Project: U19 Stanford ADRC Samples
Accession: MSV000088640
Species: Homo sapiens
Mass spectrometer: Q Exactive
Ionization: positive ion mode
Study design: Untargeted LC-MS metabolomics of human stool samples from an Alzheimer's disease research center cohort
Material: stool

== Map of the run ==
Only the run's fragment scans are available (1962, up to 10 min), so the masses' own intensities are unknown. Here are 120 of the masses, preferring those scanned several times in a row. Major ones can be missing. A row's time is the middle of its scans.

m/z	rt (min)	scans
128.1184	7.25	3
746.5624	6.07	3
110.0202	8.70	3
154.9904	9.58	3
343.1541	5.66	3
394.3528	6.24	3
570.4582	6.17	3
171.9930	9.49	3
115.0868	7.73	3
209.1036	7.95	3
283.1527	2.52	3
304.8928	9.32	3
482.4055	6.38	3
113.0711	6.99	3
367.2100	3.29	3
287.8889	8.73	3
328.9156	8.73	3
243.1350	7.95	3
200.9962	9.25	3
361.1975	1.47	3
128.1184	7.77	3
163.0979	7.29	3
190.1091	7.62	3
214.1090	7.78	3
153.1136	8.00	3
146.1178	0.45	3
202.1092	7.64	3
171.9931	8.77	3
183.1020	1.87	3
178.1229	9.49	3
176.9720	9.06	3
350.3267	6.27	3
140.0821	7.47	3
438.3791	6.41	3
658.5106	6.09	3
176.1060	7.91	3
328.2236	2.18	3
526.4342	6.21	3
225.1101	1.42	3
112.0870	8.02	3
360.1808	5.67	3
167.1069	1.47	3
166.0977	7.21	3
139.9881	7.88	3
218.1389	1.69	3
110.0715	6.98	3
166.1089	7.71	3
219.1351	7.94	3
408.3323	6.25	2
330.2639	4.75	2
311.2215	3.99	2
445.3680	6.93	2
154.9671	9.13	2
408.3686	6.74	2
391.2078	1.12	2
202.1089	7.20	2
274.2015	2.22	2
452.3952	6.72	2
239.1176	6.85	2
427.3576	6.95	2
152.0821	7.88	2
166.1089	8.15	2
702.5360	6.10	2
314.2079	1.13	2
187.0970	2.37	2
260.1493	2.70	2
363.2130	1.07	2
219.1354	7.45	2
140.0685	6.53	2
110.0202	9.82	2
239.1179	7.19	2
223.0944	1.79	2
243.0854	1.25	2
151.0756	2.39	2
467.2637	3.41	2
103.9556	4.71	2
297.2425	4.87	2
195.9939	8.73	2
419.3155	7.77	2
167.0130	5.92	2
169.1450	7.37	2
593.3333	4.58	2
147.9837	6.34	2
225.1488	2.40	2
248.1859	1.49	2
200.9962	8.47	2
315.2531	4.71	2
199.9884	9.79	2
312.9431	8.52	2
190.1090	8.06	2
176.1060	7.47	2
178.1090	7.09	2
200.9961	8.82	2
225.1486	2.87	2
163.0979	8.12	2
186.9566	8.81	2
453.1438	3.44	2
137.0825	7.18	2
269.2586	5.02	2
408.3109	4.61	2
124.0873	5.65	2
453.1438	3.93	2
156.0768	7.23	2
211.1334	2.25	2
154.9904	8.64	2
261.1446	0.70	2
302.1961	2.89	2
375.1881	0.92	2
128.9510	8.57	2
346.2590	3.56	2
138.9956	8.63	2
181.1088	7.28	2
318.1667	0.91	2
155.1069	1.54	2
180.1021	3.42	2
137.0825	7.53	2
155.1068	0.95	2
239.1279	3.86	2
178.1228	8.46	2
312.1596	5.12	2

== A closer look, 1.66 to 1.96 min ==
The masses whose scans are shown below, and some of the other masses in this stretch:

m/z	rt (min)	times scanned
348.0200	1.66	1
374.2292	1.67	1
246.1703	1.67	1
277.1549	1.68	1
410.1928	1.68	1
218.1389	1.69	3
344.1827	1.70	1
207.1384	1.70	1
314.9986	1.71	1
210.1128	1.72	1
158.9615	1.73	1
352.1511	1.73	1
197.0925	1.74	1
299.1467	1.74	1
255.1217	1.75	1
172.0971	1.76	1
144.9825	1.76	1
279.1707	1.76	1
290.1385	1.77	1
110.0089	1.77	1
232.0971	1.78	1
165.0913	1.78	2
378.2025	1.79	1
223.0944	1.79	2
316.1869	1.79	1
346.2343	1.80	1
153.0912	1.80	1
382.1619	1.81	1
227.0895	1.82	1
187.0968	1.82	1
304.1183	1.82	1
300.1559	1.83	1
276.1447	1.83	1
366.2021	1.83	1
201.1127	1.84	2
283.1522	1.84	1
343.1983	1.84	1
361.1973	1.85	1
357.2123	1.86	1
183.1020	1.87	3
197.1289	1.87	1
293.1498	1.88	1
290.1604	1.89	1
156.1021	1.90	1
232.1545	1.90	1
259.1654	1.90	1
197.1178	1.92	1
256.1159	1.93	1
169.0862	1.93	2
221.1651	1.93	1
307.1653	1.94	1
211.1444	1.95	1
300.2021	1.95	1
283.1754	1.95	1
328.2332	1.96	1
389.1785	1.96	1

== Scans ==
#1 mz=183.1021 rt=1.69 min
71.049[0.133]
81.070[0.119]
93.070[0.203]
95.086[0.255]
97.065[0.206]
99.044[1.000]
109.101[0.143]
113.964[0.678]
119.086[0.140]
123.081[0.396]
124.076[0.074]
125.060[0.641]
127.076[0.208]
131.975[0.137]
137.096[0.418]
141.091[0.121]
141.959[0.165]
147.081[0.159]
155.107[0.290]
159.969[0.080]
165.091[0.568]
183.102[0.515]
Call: Likely formula C10H14O3 ([M+H]+, ion C10H15O3+). Confidence 0.85.
Assigned peaks: 183.102: C10H15O3+ (precursor); 165.091: C10H13O2+ loss of H2O; 155.107: C9H15O2+ loss of CO; 147.081: C10H11O+ loss of 2 H2O; 141.091: C8H13O2+ loss of C2H2O; 137.096: C9H13O+ loss of CH2O2; 127.076: C7H11O2+ loss of C3H4O; 125.060: C7H9O2+ loss of C3H6O; 123.081: C8H11O+ loss of C2H4O2; 119.086: C9H11+ loss of CH2O2 + H2O; 109.101: C8H13+ loss of C2H2O3; 99.044: C5H7O2+ loss of C5H8O; 97.065: C6H9O+ loss of C4H6O2; 95.086: C7H11+ loss of C3H4O3; 93.070: C7H9+ loss of C3H6O3; 81.070: C6H9+; 71.049: C4H7O+

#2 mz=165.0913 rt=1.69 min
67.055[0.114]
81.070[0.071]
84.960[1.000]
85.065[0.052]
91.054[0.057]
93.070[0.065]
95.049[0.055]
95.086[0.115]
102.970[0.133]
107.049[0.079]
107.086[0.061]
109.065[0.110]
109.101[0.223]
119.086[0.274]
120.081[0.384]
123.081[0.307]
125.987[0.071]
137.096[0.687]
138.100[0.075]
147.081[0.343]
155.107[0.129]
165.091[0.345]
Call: Precursor loses H2O to 147.081, CO to 137.096, C2H2O to 123.081, CH2O2 to 119.086. By mass alone: 137.096 C9H13O+, 123.081 C8H11O+, 120.081 C8H10N+, 119.086 C9H11+, 109.101 C8H13+, 109.065 C7H9O+, 107.086 C8H11+, 107.049 C7H7O+, 95.086 C7H11+, 95.049 C6H7O+, 93.070 C7H9+, 91.054 C7H7+, 85.065 C5H9O+, 81.070 C6H9+, 67.055 C5H7+. Commonly read as 120.081 (phenylalanine immonium), though other structures fit.

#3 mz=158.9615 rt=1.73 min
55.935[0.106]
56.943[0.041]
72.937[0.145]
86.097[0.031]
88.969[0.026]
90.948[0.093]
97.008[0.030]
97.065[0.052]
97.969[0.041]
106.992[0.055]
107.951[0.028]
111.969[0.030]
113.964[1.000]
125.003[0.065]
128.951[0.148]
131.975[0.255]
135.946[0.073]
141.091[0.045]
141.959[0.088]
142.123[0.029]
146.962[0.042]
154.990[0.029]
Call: Reads as salt cluster ion. Confidence 0.80.

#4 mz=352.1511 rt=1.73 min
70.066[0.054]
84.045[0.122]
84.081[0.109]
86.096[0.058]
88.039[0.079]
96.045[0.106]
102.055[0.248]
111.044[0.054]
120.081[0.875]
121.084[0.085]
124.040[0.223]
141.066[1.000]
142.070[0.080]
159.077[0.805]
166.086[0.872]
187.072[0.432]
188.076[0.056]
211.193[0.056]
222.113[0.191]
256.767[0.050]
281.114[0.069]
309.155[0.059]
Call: Tentatively Gly-Glu-Phe, NCC(=O)NC(CCC(=O)O)C(=O)NC(Cc1ccccc1)C(=O)O or a related isomer (C16H21N3O6, [M+H]+). Confidence 0.67. Likely class: Carboxylic acids and derivatives.
Assigned peaks: 281.114: C13H17N2O5+ loss of C3H5NO; 222.113: C12H16NO3+; 187.072: C7H11N2O4+; 166.086: C9H12NO2+; 159.077: C6H11N2O3+; 141.066: C6H9N2O2+; 124.040: C6H6NO2+; 120.081: C8H10N+; 111.044: C6H7O2+; 102.055: C4H8NO2+; 96.045: C5H6NO+; 88.039: C3H6NO2+; 86.096: C5H12N+; 84.081: C5H10N+; 84.045: C4H6NO+; 70.066: C4H8N+

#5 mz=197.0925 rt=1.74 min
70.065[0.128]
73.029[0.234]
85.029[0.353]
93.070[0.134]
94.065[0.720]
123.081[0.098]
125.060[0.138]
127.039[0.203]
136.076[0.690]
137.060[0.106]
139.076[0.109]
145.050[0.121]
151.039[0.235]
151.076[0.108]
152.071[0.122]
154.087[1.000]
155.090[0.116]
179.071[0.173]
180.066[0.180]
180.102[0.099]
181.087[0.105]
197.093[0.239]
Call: Level 4: C9H12N2O3 | [M+H]+.
Assigned peaks: 197.093: C9H13N2O3+ (precursor); 180.066: C9H10NO3+ loss of NH3; 154.087: C8H12NO2+ loss of HNCO; 152.071: C8H10NO2+ loss of CH3NO; 151.039: C8H7O3+ loss of CH6N2; 139.076: C8H11O2+ loss of CH2N2O; 137.060: C8H9O2+ loss of CH4N2O; 136.076: C8H10NO+ loss of CH3NO2; 127.039: C6H7O3+ loss of C3H6N2; 125.060: C7H9O2+ loss of C2H4N2O; 123.081: C8H11O+ loss of CH2N2O2; 94.065: C6H8N+; 93.070: C7H9+; 85.029: C4H5O2+; 73.029: C3H5O2+; 70.065: C4H8N+

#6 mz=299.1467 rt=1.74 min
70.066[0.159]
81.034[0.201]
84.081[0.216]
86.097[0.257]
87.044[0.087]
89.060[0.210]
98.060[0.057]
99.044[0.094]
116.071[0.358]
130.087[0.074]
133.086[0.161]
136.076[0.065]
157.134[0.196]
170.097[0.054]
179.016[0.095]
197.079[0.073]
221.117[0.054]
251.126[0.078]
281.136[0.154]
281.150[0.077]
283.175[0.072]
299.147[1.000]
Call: Best formula C11H18N6O4 as [M+H]+; not identified further.
Assigned peaks: 299.147: C11H19N6O4+ (precursor); 281.136: C11H17N6O3+ loss of H2O; 251.126: C10H15N6O2+ loss of CH4O2; 197.079: C6H9N6O2+; 157.134: C8H17N2O+; 136.076: C8H10NO+; 133.086: C6H13O3+; 130.087: C6H12NO2+; 116.071: C5H10NO2+; 99.044: C5H7O2+; 98.060: C5H8NO+; 89.060: C4H9O2+; 87.044: C4H7O2+; 86.097: C5H12N+; 84.081: C5H10N+; 81.034: C5H5O+; 70.066: C4H8N+

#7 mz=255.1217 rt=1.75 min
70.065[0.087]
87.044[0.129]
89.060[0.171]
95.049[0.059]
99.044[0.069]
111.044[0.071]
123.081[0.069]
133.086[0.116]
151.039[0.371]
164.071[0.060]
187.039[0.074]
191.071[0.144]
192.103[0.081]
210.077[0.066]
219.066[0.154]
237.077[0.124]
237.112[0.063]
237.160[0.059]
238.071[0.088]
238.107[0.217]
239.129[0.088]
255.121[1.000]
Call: Precursor loses H2O to 237.112. By mass alone: 133.086 C6H13O3+, 123.081 C8H11O+, 111.044 C6H7O2+, 99.044 C5H7O2+, 95.049 C6H7O+, 89.060 C4H9O2+, 87.044 C4H7O2+, 70.065 C4H8N+. Commonly read as 133.086 (polyethylene glycol unit), 89.060 (polyethylene glycol unit), 70.065 (proline immonium), though other structures fit.

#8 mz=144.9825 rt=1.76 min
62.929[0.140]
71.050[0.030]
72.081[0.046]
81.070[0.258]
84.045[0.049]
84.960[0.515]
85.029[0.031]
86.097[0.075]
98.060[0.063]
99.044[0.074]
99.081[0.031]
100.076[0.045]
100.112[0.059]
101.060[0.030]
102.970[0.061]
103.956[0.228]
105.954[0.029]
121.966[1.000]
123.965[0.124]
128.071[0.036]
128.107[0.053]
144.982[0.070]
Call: Reads as inorganic or metal-containing ion. This scan alone may not settle the call. Confidence 0.78.

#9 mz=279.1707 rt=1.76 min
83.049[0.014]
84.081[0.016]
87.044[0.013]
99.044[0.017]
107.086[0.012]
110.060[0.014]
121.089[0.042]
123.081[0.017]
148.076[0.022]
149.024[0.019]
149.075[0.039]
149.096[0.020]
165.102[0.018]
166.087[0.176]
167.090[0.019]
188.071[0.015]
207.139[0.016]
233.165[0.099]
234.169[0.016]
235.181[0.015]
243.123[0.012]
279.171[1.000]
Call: Likely formula C15H22N2O3 ([M+H]+, ion C15H23N2O3+). Confidence 0.79.
Assigned peaks: 279.171: C15H23N2O3+ (precursor); 235.181: C14H23N2O+ loss of CO2; 233.165: C14H21N2O+ loss of CH2O2; 207.139: C13H19O2+ loss of C2H4N2O; 166.087: C9H12NO2+; 165.102: C9H13N2O+; 149.096: C10H13O+; 149.024: C8H5O3+; 148.076: C9H10NO+; 123.081: C8H11O+; 121.089: C8H11N+•; 110.060: C6H8NO+; 107.086: C8H11+; 99.044: C5H7O2+; 87.044: C4H7O2+; 84.081: C5H10N+; 83.049: C5H7O+

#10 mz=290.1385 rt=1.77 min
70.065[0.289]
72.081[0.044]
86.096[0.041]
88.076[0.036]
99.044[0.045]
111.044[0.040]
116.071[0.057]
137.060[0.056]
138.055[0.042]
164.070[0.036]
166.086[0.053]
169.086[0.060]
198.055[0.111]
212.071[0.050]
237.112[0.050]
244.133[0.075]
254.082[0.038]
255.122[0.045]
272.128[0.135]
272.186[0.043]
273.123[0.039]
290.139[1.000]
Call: Ion formula probably C16H20NO4+. Confidence 0.81.
Assigned peaks: 290.139: C16H20NO4+ (precursor); 272.128: C16H18NO3+ loss of H2O; 244.133: C15H18NO2+ loss of CH2O2; 237.112: C13H17O4+ loss of C3H3N; 212.071: C13H10NO2+; 169.086: C9H13O3+; 166.086: C9H12NO2+; 164.070: C9H10NO2+; 138.055: C7H8NO2+; 137.060: C8H9O2+; 116.071: C5H10NO2+; 111.044: C6H7O2+; 99.044: C5H7O2+; 88.076: C4H10NO+; 86.096: C5H12N+; 72.081: C4H10N+; 70.065: C4H8N+

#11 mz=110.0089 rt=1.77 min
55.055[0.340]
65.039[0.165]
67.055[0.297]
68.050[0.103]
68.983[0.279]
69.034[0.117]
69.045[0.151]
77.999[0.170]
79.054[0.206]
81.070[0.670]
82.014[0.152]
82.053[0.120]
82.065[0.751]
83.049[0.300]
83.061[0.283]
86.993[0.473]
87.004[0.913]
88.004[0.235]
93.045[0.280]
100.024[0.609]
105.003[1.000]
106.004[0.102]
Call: Likely magnesium adduct ion: MgC3H4NO2+. Confidence 0.79.

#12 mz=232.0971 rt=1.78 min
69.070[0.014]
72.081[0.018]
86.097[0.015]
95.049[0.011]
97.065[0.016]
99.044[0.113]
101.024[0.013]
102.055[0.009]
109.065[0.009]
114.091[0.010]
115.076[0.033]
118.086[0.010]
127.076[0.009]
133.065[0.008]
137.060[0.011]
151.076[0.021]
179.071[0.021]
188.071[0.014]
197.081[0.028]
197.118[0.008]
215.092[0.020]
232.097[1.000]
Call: Ion formula probably C13H14NO3+. This scan alone may not settle the call. Confidence 0.80.
Assigned peaks: 232.097: C13H14NO3+ (precursor); 188.071: C11H10NO2+ loss of C2H4O; 179.071: C10H11O3+ loss of C3H3N; 151.076: C9H11O2+ loss of C4H3NO; 137.060: C8H9O2+ loss of C5H5NO; 133.065: C9H9O+ loss of C4H5NO2; 127.076: C7H11O2+; 109.065: C7H9O+; 102.055: C4H8NO2+; 101.024: C4H5O3+; 99.044: C5H7O2+; 97.065: C6H9O+; 95.049: C6H7O+; 69.070: C5H9+

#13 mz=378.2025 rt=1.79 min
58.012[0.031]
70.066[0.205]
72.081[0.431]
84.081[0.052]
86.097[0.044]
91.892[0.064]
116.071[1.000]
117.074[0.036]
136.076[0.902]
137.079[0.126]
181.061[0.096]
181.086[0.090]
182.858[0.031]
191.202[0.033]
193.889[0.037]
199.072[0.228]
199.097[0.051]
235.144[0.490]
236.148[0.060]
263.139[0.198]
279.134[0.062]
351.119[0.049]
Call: Likely formula C19H27N3O5 ([M+H]+, ion C19H28N3O5+). Confidence 0.97. Likely class: Carboxylic acids and derivatives.
Possible structures for C19H27N3O5 [M+H]+ (probability): Val-Tyr-Pro, CC(C)C(N)C(=O)NC(Cc1ccc(O)cc1)C(=O)N1CCCC1C(=O)O 0.27; Tyr-Val-Pro, CC(C)C(NC(=O)C(N)Cc1ccc(O)cc1)C(=O)N1CCCC1C(=O)O 0.20; not listed 0.53
Assigned peaks: 279.134: C14H19N2O4+ loss of C5H9NO; 263.139: C14H19N2O3+; 235.144: C13H19N2O2+; 199.097: C10H15O4+; 199.072: C8H11N2O4+; 181.086: C10H13O3+; 181.061: C8H9N2O3+; 136.076: C8H10NO+; 116.071: C5H10NO2+; 86.097: C5H12N+; 84.081: C5H10N+; 72.081: C4H10N+; 70.066: C4H8N+

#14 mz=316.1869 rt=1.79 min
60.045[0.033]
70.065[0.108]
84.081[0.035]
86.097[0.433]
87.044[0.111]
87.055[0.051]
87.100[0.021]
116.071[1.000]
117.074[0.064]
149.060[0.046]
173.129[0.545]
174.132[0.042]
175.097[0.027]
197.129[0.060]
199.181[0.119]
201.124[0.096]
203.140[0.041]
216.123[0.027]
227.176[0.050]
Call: Likely formula C14H25N3O5 ([M+H]+, ion C14H26N3O5+). Confidence 0.97.
Possible structures for C14H25N3O5 [M+H]+ (probability): Ser-Ile-Pro, CCC(C)C(NC(=O)C(N)CO)C(=O)N1CCCC1C(=O)O 0.17; Ser-Leu-Pro, CC(C)CC(NC(=O)C(N)CO)C(=O)N1CCCC1C(=O)O 0.05; Ile-Ser-Pro, CCC(C)C(N)C(=O)NC(CO)C(=O)N1CCCC1C(=O)O 0.05; not listed 0.73
Assigned peaks: 227.176: C12H23N2O2+ loss of C2H3NO3; 203.140: C9H19N2O3+; 201.124: C9H17N2O3+; 199.181: C11H23N2O+; 197.129: C10H17N2O2+; 173.129: C8H17N2O2+; 149.060: C9H9O2+; 116.071: C5H10NO2+; 87.055: C3H7N2O+; 87.044: C4H7O2+; 86.097: C5H12N+; 70.065: C4H8N+

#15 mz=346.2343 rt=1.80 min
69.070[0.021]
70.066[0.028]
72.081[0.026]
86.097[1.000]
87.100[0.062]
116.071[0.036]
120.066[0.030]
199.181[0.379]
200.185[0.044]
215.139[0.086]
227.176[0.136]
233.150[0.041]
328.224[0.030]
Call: Tentatively Leu-Leu-Thr, CC(C)CC(N)C(=O)NC(CC(C)C)C(=O)NC(C(=O)O)C(C)O or a related isomer (C16H31N3O5, [M+H]+). Confidence 0.51. Likely class: Polypeptides.
Assigned peaks: 233.150: C10H21N2O4+; 227.176: C12H23N2O2+; 215.139: C10H19N2O3+; 199.181: C11H23N2O+; 86.097: C5H12N+

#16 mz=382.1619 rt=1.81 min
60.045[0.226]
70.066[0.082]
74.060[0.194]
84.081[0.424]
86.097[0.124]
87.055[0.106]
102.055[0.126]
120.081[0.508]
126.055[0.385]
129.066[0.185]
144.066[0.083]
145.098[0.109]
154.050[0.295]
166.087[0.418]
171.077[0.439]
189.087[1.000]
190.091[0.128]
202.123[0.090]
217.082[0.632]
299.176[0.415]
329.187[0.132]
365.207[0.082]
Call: Likely formula C17H23N3O7 ([M+H]+, ion C17H24N3O7+). Confidence 0.95.
Possible structures for C17H23N3O7 [M+H]+ (probability): Ser-Glu-Phe, NC(CO)C(=O)NC(CCC(=O)O)C(=O)NC(Cc1ccccc1)C(=O)O 0.48; not listed 0.52
Assigned peaks: 217.082: C8H13N2O5+; 202.123: C13H16NO+; 189.087: C7H13N2O4+; 171.077: C7H11N2O3+; 166.087: C9H12NO2+; 154.050: C7H8NO3+; 145.098: C6H13N2O2+; 144.066: C6H10NO3+; 129.066: C5H9N2O2+; 126.055: C6H8NO2+; 120.081: C8H10N+; 102.055: C4H8NO2+; 87.055: C3H7N2O+; 86.097: C5H12N+; 84.081: C5H10N+; 74.060: C3H8NO+; 70.066: C4H8N+; 60.045: C2H6NO+

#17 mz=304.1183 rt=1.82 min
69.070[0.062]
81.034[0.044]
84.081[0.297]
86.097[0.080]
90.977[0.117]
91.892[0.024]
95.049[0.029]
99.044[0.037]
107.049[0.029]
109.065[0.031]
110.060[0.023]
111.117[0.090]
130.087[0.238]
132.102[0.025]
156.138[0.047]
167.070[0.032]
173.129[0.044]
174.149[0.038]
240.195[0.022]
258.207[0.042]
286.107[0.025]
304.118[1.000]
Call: Ion formula probably C16H18NO5+. Confidence 0.57.
Possible structures for C16H17NO5 [M+H]+ (probability): 2-morpholin-4-ylethyl 2-oxochromene-3-carboxylate, O=C(OCCN1CCOCC1)c1cc2ccccc2oc1=O 0.29; not listed 0.71
Assigned peaks: 304.118: C16H18NO5+ (precursor); 286.107: C16H16NO4+ loss of H2O; 167.070: C9H11O3+; 130.087: C6H12NO2+; 110.060: C6H8NO+; 109.065: C7H9O+; 107.049: C7H7O+; 99.044: C5H7O2+; 95.049: C6H7O+; 86.097: C5H12N+; 84.081: C5H10N+; 81.034: C5H5O+; 69.070: C5H9+

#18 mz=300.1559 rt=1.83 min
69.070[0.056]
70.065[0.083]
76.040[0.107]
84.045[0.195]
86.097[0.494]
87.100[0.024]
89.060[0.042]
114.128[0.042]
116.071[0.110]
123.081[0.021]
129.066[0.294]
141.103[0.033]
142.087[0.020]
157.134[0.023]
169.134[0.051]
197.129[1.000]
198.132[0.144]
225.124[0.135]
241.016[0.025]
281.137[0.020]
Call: Likely formula C13H21N3O5 ([M+H]+, ion C13H22N3O5+). Confidence 0.79.
Assigned peaks: 225.124: C11H17N2O3+ loss of C2H5NO2; 197.129: C10H17N2O2+; 169.134: C9H17N2O+; 129.066: C5H9N2O2+; 116.071: C5H10NO2+; 114.128: C7H16N+; 89.060: C4H9O2+; 86.097: C5H12N+; 84.045: C4H6NO+; 76.040: C2H6NO2+; 70.065: C4H8N+; 69.070: C5H9+

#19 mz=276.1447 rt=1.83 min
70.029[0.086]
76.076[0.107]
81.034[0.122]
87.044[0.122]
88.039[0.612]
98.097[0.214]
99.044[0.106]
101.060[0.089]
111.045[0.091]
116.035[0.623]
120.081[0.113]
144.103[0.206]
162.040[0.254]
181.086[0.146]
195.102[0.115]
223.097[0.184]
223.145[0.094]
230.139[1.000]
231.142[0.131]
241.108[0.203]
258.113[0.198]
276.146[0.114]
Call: Ion formula probably C12H22NO6+. Confidence 0.89. Likely class: Carboxylic acids and derivatives.
Assigned peaks: 276.146: C12H22NO6+ (precursor); 241.108: C12H17O5+ loss of H2O + NH3; 230.139: C11H20NO4+ loss of CH2O2; 223.097: C12H15O4+ loss of 2 H2O + NH3; 195.102: C11H15O3+; 181.086: C10H13O3+; 162.040: C5H8NO5+; 144.103: C7H14NO2+; 120.081: C8H10N+; 116.035: C4H6NO3+; 111.045: C6H7O2+; 101.060: C5H9O2+; 99.044: C5H7O2+; 98.097: C6H12N+; 88.039: C3H6NO2+; 87.044: C4H7O2+; 81.034: C5H5O+; 76.076: C3H10NO+; 70.029: C3H4NO+

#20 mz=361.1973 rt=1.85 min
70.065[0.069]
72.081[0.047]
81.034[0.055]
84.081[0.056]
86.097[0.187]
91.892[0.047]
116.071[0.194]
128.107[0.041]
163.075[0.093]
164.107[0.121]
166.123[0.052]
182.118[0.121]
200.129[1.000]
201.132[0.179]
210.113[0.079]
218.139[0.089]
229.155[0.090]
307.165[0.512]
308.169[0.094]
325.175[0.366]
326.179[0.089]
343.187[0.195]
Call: Likely formula C16H28N2O7 ([M+H]+, ion C16H29N2O7+). Confidence 0.76.
Assigned peaks: 343.187: C16H27N2O6+ loss of H2O; 325.175: C16H25N2O5+ loss of 2 H2O; 307.165: C16H23N2O4+ loss of 3 H2O; 229.155: C11H21N2O3+; 218.139: C10H20NO4+; 210.113: C11H16NO3+; 200.129: C10H18NO3+; 182.118: C10H16NO2+; 166.123: C10H16NO+; 164.107: C10H14NO+; 163.075: C10H11O2+; 128.107: C7H14NO+; 116.071: C5H10NO2+; 86.097: C5H12N+; 84.081: C5H10N+; 81.034: C5H5O+; 72.081: C4H10N+; 70.065: C4H8N+

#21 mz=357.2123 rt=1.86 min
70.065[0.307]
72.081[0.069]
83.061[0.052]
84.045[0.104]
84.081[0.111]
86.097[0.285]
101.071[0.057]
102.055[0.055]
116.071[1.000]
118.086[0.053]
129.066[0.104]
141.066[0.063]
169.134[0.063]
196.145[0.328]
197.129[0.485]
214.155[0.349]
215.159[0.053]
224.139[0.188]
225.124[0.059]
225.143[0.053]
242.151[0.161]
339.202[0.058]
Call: Likely formula C16H28N4O5 ([M+H]+, ion C16H29N4O5+). Confidence 0.97. Likely class: Carboxylic acids and derivatives.
Possible structures for C16H28N4O5 [M+H]+ (probability): Gln-Leu-Pro, CC(C)CC(NC(=O)C(N)CCC(N)=O)C(=O)N1CCCC1C(=O)O 0.46; Gln-Ile-Pro, CCC(C)C(NC(=O)C(N)CCC(N)=O)C(=O)N1CCCC1C(=O)O 0.12; not listed 0.42
Assigned peaks: 242.151: C11H20N3O3+; 225.124: C11H17N2O3+; 224.139: C11H18N3O2+; 214.155: C10H20N3O2+; 197.129: C10H17N2O2+; 196.145: C10H18N3O+; 169.134: C9H17N2O+; 141.066: C6H9N2O2+; 129.066: C5H9N2O2+; 118.086: C5H12NO2+; 116.071: C5H10NO2+; 102.055: C4H8NO2+; 101.071: C4H9N2O+; 86.097: C5H12N+; 84.081: C5H10N+; 84.045: C4H6NO+; 83.061: C4H7N2+; 72.081: C4H10N+; 70.065: C4H8N+

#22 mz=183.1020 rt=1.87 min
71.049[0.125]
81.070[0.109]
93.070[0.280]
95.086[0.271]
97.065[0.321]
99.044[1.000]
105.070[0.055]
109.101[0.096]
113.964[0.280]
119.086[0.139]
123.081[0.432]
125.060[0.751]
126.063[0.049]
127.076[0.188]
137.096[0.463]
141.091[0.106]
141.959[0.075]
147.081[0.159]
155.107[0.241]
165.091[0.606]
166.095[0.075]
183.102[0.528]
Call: The ion is C10H15O3+. Confidence 1.00.
Assigned peaks: 183.102: C10H15O3+ (precursor); 165.091: C10H13O2+ loss of H2O; 155.107: C9H15O2+ loss of CO; 147.081: C10H11O+ loss of 2 H2O; 141.091: C8H13O2+ loss of C2H2O; 137.096: C9H13O+ loss of CH2O2; 127.076: C7H11O2+ loss of C3H4O; 125.060: C7H9O2+ loss of C3H6O; 123.081: C8H11O+ loss of C2H4O2; 119.086: C9H11+ loss of CH2O2 + H2O; 109.101: C8H13+ loss of C2H2O3; 105.070: C8H9+ loss of C2H6O3; 99.044: C5H7O2+ loss of C5H8O; 97.065: C6H9O+ loss of C4H6O2; 95.086: C7H11+ loss of C3H4O3; 93.070: C7H9+ loss of C3H6O3; 81.070: C6H9+; 71.049: C4H7O+

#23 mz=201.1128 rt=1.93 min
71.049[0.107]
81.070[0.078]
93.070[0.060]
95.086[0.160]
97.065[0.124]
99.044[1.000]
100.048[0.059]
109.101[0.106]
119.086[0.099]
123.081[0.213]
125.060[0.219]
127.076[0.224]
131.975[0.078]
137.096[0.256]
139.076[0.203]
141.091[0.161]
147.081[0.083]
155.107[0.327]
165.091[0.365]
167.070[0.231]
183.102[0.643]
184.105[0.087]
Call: Likely formula C10H16O4 ([M+H]+, ion C10H17O4+). Confidence 0.89.
Possible structures for C10H16O4 [M+H]+ (probability): 6,9-dioxo-decanoic acid, CC(=O)CCC(=O)CCCCC(=O)O 0.31; not listed 0.69
Assigned peaks: 183.102: C10H15O3+ loss of H2O; 167.070: C9H11O3+; 165.091: C10H13O2+ loss of 2 H2O; 155.107: C9H15O2+ loss of CH2O2; 147.081: C10H11O+ loss of 3 H2O; 141.091: C8H13O2+ loss of C2H4O2; 139.076: C8H11O2+ loss of C2H6O2; 137.096: C9H13O+ loss of CH2O2 + H2O; 127.076: C7H11O2+ loss of C3H6O2; 125.060: C7H9O2+ loss of C3H8O2; 123.081: C8H11O+ loss of C2H6O3; 119.086: C9H11+; 109.101: C8H13+ loss of C2H4O4; 99.044: C5H7O2+; 97.065: C6H9O+; 95.086: C7H11+; 93.070: C7H9+; 81.070: C6H9+; 71.049: C4H7O+

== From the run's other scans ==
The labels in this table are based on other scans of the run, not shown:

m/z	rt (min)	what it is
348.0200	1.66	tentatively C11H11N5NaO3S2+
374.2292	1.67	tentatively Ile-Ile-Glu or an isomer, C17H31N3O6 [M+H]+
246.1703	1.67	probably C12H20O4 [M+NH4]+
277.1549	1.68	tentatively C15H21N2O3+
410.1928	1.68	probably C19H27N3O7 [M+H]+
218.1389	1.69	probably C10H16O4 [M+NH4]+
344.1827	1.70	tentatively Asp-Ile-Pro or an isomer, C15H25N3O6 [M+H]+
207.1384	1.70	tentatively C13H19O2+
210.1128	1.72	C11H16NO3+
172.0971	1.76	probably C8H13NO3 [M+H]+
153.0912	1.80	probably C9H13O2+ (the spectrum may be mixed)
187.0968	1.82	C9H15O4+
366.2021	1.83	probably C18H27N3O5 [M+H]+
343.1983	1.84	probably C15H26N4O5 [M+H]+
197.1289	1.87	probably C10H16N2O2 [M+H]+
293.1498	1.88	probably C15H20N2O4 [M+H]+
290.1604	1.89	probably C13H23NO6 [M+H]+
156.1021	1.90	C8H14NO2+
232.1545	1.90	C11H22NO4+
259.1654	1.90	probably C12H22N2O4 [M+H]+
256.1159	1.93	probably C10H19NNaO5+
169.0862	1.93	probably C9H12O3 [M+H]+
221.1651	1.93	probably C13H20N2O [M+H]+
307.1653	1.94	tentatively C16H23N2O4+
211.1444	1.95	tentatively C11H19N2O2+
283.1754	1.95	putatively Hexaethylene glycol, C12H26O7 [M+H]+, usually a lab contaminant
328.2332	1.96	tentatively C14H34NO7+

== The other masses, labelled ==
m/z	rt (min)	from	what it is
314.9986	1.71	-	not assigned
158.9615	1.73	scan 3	probably a salt cluster ion
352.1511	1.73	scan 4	tentatively Gly-Glu-Phe or an isomer, C16H21N3O6 [M+H]+
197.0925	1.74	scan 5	probably C9H12N2O3 [M+H]+
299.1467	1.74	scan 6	probably C11H18N6O4 [M+H]+
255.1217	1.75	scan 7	not assigned
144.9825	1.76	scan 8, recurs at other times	probably an inorganic or metal-containing ion (perhaps background, or a peak's tail)
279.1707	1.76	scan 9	probably C15H22N2O3 [M+H]+
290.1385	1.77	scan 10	tentatively C16H20NO4+
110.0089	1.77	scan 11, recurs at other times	probably a magnesium adduct ion (perhaps background, or a peak's tail)
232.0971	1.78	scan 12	tentatively C13H14NO3+
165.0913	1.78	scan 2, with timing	probably [M+H-2H2O]+ of the molecule that gives 201.1127 (C10H16O4)
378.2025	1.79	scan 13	probably C19H27N3O5 [M+H]+
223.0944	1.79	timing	probably [M+Na]+ of the molecule that gives 201.1127 (C10H16O4)
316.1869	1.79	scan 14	probably C14H25N3O5 [M+H]+
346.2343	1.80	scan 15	tentatively Leu-Leu-Thr or an isomer, C16H31N3O5 [M+H]+
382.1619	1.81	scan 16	probably C17H23N3O7 [M+H]+
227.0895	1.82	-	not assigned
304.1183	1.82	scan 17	tentatively C16H18NO5+
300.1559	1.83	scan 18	probably C13H21N3O5 [M+H]+
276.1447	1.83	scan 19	tentatively C12H22NO6+
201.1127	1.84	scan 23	probably C10H16O4 [M+H]+
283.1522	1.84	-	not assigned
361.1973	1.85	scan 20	probably C16H28N2O7 [M+H]+
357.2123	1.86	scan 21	probably C16H28N4O5 [M+H]+
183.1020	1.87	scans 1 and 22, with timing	probably [M+H-H2O]+ of the molecule that gives 201.1127 (C10H16O4)
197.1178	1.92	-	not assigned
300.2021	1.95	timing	probably [M+NH4]+ of the molecule that gives 283.1754 (putatively Hexaethylene glycol), usually a lab contaminant
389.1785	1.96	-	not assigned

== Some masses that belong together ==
- At 1.84 min, 4 masses probably come from one molecule, C10H16O4: 201.1127 [M+H]+, 223.0944 [M+Na]+, 183.1020 [M+H-H2O]+ and 165.0913 [M+H-2H2O]+.
- At 1.95 min, 2 masses probably come from one molecule, putatively Hexaethylene glycol (C12H26O7), usually a lab contaminant: 283.1754 [M+H]+ and 300.2021 [M+NH4]+.